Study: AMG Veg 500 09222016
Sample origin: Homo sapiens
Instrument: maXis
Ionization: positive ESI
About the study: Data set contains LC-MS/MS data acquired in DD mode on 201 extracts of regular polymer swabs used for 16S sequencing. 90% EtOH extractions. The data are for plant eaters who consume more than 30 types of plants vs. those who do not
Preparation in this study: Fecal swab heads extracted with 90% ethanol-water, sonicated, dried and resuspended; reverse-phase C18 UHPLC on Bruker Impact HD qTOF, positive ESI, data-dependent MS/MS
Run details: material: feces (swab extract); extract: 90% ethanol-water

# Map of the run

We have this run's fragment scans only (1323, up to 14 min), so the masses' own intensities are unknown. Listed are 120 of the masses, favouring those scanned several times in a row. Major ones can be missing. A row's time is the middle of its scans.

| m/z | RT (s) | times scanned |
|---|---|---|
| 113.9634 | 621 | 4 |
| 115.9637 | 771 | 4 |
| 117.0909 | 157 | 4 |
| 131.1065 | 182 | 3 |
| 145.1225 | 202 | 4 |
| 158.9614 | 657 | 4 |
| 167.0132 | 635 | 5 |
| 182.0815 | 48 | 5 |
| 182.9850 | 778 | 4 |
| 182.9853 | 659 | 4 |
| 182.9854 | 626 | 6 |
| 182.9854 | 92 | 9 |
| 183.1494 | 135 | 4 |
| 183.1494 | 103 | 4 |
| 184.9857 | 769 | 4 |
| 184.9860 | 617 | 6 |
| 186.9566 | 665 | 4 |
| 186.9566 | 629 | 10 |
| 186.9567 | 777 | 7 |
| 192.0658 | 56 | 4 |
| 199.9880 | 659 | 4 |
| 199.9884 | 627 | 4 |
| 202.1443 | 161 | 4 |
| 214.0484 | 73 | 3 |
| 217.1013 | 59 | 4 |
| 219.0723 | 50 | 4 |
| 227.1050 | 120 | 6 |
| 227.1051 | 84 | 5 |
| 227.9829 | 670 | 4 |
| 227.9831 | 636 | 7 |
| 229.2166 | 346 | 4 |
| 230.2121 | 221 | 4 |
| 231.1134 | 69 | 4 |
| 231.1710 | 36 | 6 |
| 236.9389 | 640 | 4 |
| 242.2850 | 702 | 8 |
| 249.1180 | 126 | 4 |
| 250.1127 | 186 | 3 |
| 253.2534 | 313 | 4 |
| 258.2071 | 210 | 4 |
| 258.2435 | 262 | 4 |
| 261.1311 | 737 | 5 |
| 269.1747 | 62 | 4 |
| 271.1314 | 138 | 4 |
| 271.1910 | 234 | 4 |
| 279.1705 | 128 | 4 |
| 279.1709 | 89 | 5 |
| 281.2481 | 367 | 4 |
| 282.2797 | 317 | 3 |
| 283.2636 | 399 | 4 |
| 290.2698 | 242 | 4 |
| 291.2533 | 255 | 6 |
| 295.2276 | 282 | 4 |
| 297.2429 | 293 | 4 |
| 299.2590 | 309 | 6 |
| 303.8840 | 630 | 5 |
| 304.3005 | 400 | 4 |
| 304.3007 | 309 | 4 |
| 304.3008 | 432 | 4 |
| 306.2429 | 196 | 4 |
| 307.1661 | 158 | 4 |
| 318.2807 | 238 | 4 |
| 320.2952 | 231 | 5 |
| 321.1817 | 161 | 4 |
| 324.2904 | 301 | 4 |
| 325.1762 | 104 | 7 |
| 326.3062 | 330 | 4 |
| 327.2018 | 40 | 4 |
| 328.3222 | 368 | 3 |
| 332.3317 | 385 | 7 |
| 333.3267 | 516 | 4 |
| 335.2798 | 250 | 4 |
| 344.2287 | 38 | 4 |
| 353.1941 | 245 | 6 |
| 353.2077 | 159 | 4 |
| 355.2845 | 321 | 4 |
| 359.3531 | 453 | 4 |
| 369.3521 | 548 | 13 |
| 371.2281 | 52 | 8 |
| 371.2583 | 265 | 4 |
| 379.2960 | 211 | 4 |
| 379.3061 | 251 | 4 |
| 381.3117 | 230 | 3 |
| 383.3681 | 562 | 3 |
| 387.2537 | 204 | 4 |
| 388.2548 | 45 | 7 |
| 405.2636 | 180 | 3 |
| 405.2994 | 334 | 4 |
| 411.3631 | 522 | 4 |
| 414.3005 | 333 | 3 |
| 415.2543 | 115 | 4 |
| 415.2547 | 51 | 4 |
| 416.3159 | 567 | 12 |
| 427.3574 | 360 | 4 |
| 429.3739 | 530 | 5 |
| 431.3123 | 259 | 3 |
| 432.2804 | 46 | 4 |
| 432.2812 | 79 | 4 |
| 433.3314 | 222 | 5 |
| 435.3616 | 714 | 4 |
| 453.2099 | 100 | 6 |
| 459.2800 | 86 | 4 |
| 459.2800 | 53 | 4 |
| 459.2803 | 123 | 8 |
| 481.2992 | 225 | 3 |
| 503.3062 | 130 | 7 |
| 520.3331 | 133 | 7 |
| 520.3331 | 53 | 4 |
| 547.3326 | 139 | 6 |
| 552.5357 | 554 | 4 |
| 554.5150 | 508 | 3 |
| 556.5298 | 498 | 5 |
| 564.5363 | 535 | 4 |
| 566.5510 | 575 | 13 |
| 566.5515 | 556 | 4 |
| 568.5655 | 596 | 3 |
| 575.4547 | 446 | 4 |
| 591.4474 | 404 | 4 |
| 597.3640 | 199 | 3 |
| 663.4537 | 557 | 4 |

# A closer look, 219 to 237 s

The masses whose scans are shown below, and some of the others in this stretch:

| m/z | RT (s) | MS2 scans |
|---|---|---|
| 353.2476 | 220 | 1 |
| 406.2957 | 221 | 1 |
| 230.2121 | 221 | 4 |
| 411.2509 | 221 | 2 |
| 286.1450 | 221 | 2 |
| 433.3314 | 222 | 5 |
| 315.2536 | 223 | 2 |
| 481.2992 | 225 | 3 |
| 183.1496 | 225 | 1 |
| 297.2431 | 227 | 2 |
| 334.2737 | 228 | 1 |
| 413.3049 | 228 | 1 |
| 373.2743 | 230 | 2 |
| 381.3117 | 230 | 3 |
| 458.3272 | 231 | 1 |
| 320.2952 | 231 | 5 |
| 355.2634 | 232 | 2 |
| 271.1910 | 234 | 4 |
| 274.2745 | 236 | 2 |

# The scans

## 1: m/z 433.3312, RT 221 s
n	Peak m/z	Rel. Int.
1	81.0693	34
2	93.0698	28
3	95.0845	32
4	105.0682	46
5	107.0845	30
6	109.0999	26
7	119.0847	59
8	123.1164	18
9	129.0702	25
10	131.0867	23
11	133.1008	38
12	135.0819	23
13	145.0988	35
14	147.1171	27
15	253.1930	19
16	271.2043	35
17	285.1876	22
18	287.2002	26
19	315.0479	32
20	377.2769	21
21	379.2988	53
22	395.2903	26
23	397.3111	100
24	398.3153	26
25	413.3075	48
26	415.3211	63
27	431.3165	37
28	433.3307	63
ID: Ion formula C27H45O4+; adduct and structure open.

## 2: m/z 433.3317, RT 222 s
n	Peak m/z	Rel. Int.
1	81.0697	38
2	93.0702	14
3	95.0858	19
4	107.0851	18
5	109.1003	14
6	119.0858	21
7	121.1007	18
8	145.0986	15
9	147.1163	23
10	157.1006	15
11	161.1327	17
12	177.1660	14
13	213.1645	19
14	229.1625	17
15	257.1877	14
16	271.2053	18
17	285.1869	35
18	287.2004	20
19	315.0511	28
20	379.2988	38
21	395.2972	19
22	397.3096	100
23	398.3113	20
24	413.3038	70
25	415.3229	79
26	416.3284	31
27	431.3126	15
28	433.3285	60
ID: Ion formula C27H45O4+; adduct and structure open.
Fragment ions:
- 433.3285 precursor
- 397.3096 C27H41O2+
- 379.2988 C27H39O+
- 287.2004 C19H27O2+
- 271.2053 C19H27O+
- 213.1645 C16H21+
- 161.1327 C12H17+
- 157.1006 C12H13+
- 147.1163 C11H15+
- 121.1007 C9H13+
- 119.0858 C9H11+
- 109.1003 C8H13+
- 107.0851 C8H11+
- 95.0858 C7H11+
- 93.0702 C7H9+
- 81.0697 C6H9+

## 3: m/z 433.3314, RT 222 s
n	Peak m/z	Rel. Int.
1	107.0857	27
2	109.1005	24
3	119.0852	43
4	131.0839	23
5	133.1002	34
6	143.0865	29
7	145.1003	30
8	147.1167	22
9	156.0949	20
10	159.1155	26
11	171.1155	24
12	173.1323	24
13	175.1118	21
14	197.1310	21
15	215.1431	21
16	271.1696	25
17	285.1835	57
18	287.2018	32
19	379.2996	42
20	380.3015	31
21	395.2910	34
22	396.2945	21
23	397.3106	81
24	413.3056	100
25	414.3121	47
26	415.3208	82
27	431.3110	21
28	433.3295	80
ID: Ion formula C27H45O4+; adduct and structure open.

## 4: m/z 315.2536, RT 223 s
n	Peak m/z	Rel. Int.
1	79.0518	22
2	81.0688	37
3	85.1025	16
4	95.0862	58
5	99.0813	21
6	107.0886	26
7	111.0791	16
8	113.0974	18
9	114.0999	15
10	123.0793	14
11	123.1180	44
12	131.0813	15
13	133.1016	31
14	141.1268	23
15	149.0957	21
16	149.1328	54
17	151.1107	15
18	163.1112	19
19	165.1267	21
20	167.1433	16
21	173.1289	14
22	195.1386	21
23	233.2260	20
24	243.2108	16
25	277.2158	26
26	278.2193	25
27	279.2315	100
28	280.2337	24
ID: Likely formula C18H34O4 ([M+H]+, ion C18H35O4+).

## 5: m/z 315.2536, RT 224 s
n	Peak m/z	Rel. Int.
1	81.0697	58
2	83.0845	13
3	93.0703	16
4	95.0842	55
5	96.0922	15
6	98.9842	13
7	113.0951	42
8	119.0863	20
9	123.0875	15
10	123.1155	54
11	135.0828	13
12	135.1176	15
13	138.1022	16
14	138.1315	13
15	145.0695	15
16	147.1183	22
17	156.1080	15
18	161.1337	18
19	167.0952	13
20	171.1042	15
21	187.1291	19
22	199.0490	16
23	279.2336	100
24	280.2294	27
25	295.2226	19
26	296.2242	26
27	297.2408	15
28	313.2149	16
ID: Ion formula C18H35O4+; adduct and structure open.

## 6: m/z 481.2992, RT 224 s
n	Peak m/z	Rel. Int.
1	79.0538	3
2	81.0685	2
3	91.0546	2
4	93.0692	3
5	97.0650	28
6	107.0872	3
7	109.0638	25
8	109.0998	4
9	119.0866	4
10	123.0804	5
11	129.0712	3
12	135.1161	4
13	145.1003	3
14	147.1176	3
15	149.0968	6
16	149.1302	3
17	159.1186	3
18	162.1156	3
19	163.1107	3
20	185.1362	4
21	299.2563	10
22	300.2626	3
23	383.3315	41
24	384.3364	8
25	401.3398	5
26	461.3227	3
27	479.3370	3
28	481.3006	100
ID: Likely formula C27H44O5S ([M+H]+, ion C27H45O5S+). Likely class: Steroids and steroid derivatives.
Fragment ions:
- 481.3006 precursor
- 401.3398 C27H45O2+
- 383.3315 C27H43O+
- 185.1362 C11H21S+
- 163.1107 C11H15O+
- 149.0968 C10H13O+
- 147.1176 C11H15+
- 145.1003 C11H13+
- 135.1161 C10H15+
- 123.0804 C8H11O+
- 109.0638 C7H9O+
- 97.0650 C6H9O+
- 93.0692 C7H9+
- 91.0546 C7H7+
- 79.0538 C6H7+

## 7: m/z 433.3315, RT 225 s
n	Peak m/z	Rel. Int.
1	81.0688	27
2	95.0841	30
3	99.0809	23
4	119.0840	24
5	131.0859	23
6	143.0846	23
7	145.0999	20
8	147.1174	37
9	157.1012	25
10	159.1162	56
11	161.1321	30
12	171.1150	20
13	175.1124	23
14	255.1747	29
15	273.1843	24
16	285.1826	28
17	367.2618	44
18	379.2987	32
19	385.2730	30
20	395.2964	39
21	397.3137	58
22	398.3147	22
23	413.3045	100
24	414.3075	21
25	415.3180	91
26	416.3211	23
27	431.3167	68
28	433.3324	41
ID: Ion formula C27H45O4+; adduct and structure open.

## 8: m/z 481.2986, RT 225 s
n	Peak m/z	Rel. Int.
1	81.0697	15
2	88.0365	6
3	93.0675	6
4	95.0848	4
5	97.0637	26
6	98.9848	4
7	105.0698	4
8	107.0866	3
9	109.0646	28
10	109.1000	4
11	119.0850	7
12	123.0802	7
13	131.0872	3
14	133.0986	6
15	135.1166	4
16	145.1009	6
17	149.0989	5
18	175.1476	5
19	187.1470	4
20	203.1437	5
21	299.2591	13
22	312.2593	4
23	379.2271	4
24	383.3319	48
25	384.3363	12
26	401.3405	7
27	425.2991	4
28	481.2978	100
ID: Likely formula C27H44O5S ([M+H]+, ion C27H45O5S+). Likely class: Steroids and steroid derivatives.
Fragment ions:
- 481.2978 precursor
- 401.3405 C27H45O2+
- 383.3319 C27H43O+
- 299.2591 C18H35O3+
- 203.1437 C14H19O+
- 175.1476 C13H19+
- 149.0989 C7H17OS+
- 145.1009 C11H13+
- 135.1166 C10H15+
- 123.0802 C8H11O+
- 119.0850 C9H11+
- 109.0646 C7H9O+
- 105.0698 C8H9+
- 95.0848 C7H11+
- 81.0697 C6H9+

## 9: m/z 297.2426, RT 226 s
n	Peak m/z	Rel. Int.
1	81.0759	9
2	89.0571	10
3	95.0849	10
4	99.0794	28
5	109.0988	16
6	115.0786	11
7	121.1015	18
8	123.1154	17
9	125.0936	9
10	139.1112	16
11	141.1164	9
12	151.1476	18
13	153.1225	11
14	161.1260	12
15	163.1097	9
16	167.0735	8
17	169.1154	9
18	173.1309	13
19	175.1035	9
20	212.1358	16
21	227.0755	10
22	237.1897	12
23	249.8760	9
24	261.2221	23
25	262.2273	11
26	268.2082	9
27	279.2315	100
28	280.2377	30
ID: Ion formula C18H33O3+; adduct and structure open.
Fragment ions:
- 279.2315 C18H31O2+
- 261.2221 C18H29O+
- 151.1476 C11H19+
- 139.1112 C9H15O+
- 121.1015 C9H13+
- 99.0794 C6H11O+
- 95.0849 C7H11+

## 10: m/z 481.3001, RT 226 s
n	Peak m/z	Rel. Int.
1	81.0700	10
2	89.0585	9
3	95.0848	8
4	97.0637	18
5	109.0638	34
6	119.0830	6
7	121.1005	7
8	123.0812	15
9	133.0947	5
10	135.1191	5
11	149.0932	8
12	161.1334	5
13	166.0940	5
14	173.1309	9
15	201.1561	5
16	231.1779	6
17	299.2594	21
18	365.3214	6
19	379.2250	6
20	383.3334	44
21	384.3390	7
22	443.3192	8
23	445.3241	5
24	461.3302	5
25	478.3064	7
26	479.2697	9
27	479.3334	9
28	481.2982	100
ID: Ion formula C27H45O5S+; adduct and structure open. This scan alone may not settle the call.

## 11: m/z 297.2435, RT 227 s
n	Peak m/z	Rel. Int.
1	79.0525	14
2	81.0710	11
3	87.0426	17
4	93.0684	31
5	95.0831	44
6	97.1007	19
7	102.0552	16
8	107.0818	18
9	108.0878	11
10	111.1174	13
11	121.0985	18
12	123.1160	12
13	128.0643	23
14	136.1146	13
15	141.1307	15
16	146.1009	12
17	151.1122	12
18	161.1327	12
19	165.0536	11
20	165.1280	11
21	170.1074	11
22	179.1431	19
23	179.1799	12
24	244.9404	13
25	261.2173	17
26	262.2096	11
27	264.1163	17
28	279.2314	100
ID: Ion formula C18H33O3+; adduct and structure open. Much of the strong signal is not assigned to this ion.

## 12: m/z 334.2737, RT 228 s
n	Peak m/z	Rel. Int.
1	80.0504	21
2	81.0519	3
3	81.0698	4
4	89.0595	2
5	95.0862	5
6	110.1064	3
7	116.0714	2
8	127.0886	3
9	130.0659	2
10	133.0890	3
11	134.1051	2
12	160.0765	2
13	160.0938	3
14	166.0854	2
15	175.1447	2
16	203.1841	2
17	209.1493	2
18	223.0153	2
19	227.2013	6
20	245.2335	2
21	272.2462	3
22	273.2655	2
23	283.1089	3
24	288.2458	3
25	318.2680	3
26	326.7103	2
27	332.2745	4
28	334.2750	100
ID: Ion formula probably C21H36NO2+.
Fragment ions:
- 334.2750 precursor
- 288.2458 C20H32O+•
- 227.2013 C14H27O2+
- 166.0854 C9H12NO2+
- 160.0765 C10H10NO+
- 133.0890 C9H11N+•
- 130.0659 C9H8N+
- 116.0714 C5H10NO2+
- 95.0862 C7H11+
- 81.0698 C6H9+
- 80.0504 C5H6N+

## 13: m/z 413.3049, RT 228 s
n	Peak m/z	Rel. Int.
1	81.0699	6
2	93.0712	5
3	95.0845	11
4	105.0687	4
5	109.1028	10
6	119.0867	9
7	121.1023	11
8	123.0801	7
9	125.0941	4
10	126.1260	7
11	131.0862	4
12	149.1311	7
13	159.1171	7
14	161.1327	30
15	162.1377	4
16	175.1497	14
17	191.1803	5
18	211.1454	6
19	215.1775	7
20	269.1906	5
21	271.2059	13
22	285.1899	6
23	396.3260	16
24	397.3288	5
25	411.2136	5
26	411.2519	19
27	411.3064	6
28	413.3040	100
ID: Ion formula C27H41O3+; adduct and structure open.

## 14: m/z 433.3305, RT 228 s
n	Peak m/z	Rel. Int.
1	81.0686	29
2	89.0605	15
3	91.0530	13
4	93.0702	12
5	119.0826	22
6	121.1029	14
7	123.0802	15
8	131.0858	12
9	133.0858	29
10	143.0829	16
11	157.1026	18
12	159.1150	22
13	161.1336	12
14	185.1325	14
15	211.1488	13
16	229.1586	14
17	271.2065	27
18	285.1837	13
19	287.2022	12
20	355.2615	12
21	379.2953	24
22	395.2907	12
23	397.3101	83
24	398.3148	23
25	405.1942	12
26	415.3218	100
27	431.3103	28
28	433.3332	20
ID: Ion formula C27H45O4+; adduct and structure open.
Fragment ions:
- 433.3332 precursor
- 415.3218 C27H43O3+
- 397.3101 C27H41O2+
- 355.2615 C24H35O2+
- 271.2065 C19H27O+
- 229.1586 C16H21O+
- 211.1488 C16H19+
- 185.1325 C14H17+
- 131.0858 C10H11+
- 123.0802 C8H11O+
- 93.0702 C7H9+

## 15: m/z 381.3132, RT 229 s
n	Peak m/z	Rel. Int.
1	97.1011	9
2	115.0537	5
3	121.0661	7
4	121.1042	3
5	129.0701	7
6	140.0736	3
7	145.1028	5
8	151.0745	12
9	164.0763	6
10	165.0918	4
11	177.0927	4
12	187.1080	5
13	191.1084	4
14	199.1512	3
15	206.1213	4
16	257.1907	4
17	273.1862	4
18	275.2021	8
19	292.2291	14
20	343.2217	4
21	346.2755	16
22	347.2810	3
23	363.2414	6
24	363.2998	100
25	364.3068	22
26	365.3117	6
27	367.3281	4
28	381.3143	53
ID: Neutral losses: H2O + NH3 to 346.2755. Fragments with one fitting formula: 129.0701 C10H9+, 115.0537 C9H7+, 97.1011 C7H13+. Tentative formulas, best first: C22H41N2O3+, score 0.34. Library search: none.

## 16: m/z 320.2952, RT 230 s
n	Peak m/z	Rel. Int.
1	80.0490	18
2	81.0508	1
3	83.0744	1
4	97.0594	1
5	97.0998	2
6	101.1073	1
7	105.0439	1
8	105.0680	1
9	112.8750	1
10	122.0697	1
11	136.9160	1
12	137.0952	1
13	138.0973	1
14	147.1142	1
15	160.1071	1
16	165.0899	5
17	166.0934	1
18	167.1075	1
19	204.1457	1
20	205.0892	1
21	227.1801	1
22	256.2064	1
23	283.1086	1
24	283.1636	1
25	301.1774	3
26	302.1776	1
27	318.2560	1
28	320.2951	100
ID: Ion formula probably C21H38NO+.
Fragment ions:
- 320.2951 precursor
- 137.0952 C9H13O+
- 80.0490 C5H6N+

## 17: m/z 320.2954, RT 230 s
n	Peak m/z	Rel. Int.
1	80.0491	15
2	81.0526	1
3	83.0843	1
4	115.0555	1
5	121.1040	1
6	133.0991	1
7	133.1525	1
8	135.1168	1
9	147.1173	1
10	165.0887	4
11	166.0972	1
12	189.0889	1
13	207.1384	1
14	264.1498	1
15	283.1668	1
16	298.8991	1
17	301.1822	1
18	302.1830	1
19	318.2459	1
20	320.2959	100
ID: Ion formula probably C21H38NO+. This scan alone may not settle the call.
Fragment ions:
- 320.2959 precursor
- 135.1168 C10H15+
- 80.0491 C5H6N+

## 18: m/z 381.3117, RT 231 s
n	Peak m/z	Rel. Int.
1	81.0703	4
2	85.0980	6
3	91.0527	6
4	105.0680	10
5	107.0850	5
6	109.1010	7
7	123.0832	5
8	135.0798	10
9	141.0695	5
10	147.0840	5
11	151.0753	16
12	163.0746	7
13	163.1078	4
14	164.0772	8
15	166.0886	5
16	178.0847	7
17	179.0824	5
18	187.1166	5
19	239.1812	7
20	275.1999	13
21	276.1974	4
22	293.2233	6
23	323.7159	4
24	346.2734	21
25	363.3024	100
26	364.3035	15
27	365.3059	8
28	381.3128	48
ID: Ion formula probably C22H41N2O3+.

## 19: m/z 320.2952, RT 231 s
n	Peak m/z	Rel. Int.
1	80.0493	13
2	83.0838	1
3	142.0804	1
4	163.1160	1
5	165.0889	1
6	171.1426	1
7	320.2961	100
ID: Ion formula C21H38NO+; adduct and structure open. Likely class: Pyridines and derivatives.
Fragment ions:
- 320.2961 precursor
- 80.0493 C5H6N+

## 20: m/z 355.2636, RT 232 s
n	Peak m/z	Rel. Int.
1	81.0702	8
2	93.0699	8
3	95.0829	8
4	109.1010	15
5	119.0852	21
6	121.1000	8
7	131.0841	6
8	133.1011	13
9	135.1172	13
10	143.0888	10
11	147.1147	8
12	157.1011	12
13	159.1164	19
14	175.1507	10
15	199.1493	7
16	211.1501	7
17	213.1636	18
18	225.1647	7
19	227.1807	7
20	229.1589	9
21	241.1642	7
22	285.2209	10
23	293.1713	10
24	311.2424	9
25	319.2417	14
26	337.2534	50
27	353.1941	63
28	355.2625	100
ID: Ion formula probably C24H35O2+.
Fragment ions:
- 355.2625 precursor
- 337.2534 C24H33O+
- 319.2417 C24H31+
- 285.2209 C20H29O+
- 229.1589 C16H21O+
- 213.1636 C16H21+
- 159.1164 C12H15+
- 157.1011 C12H13+
- 135.1172 C10H15+
- 133.1011 C10H13+
- 119.0852 C9H11+
- 109.1010 C8H13+
- 93.0699 C7H9+
- 81.0702 C6H9+

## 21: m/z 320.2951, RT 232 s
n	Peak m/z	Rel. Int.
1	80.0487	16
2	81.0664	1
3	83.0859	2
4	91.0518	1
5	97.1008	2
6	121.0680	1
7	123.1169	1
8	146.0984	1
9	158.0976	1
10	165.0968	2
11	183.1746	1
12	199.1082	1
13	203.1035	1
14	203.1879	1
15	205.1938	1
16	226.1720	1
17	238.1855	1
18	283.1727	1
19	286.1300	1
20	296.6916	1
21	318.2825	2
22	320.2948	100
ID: Ion formula C21H38NO+; adduct and structure open.
Fragment ions:
- 320.2948 precursor
- 183.1746 C12H23O+
- 97.1008 C7H13+
- 83.0859 C6H11+
- 80.0487 C5H6N+

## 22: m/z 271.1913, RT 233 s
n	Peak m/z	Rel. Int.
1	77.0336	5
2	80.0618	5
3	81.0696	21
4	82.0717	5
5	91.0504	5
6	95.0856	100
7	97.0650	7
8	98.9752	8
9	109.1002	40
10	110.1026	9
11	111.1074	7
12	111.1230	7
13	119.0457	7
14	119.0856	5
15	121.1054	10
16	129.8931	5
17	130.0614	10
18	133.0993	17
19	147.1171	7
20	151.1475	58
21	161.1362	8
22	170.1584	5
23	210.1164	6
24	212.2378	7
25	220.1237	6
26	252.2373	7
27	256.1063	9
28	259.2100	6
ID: Ion formula probably C15H27O4+.
Fragment ions:
- 151.1475 C11H19+
- 147.1171 C11H15+
- 119.0856 C9H11+
- 109.1002 C8H13+
- 97.0650 C6H9O+
- 95.0856 C7H11+
- 81.0696 C6H9+

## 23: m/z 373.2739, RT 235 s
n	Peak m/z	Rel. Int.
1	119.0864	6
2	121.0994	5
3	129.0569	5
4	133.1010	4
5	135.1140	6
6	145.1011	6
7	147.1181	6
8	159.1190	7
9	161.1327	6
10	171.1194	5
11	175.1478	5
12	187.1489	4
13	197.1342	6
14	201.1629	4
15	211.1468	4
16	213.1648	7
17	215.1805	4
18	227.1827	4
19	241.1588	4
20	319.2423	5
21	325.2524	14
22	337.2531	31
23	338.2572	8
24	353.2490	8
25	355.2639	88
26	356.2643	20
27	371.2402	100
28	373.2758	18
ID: Likely formula C24H36O3 ([M+H]+, ion C24H37O3+). Likely class: Steroids and steroid derivatives.
Fragment ions:
- 373.2758 precursor
- 355.2639 C24H35O2+
- 337.2531 C24H33O+
- 325.2524 C23H33O+
- 319.2423 C24H31+
- 201.1629 C15H21+
- 175.1478 C13H19+
- 161.1327 C12H17+
- 145.1011 C11H13+
- 133.1010 C10H13+
- 119.0864 C9H11+

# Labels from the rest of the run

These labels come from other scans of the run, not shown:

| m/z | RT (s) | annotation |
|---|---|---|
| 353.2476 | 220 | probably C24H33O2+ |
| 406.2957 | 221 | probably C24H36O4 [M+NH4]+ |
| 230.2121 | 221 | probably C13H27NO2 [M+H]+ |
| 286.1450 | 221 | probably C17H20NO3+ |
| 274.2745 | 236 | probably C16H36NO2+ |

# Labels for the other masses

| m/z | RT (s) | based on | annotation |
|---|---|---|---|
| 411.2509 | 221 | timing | probably [M+Na]+ of the molecule that gives 406.2957 (C24H36O4) |
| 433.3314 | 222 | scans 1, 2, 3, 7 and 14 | probably C27H45O4+ |
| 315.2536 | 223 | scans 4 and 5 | probably C18H34O4 [M+H]+ |
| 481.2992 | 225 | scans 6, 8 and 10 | probably C27H44O5S [M+H]+ |
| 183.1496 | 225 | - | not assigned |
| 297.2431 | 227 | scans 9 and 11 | C18H33O3+ |
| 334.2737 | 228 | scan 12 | tentatively C21H36NO2+ |
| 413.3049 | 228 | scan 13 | probably C27H41O3+ |
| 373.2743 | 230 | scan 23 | probably C24H36O3 [M+H]+ |
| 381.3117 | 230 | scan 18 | tentatively C22H41N2O3+ |
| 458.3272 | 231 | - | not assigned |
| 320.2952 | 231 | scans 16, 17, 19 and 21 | tentatively C21H38NO+ |
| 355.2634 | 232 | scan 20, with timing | probably [M+H-H2O]+ of the molecule that gives 373.2743 (C24H36O3) |
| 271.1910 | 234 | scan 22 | tentatively C15H27O4+ |

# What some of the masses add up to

- At 221 s, 2 masses probably come from one molecule, C24H36O4: 406.2957 [M+NH4]+ and 411.2509 [M+Na]+.
- At 230 s, 2 masses probably come from one molecule, C24H36O3: 373.2743 [M+H]+ and 355.2634 [M+H-H2O]+.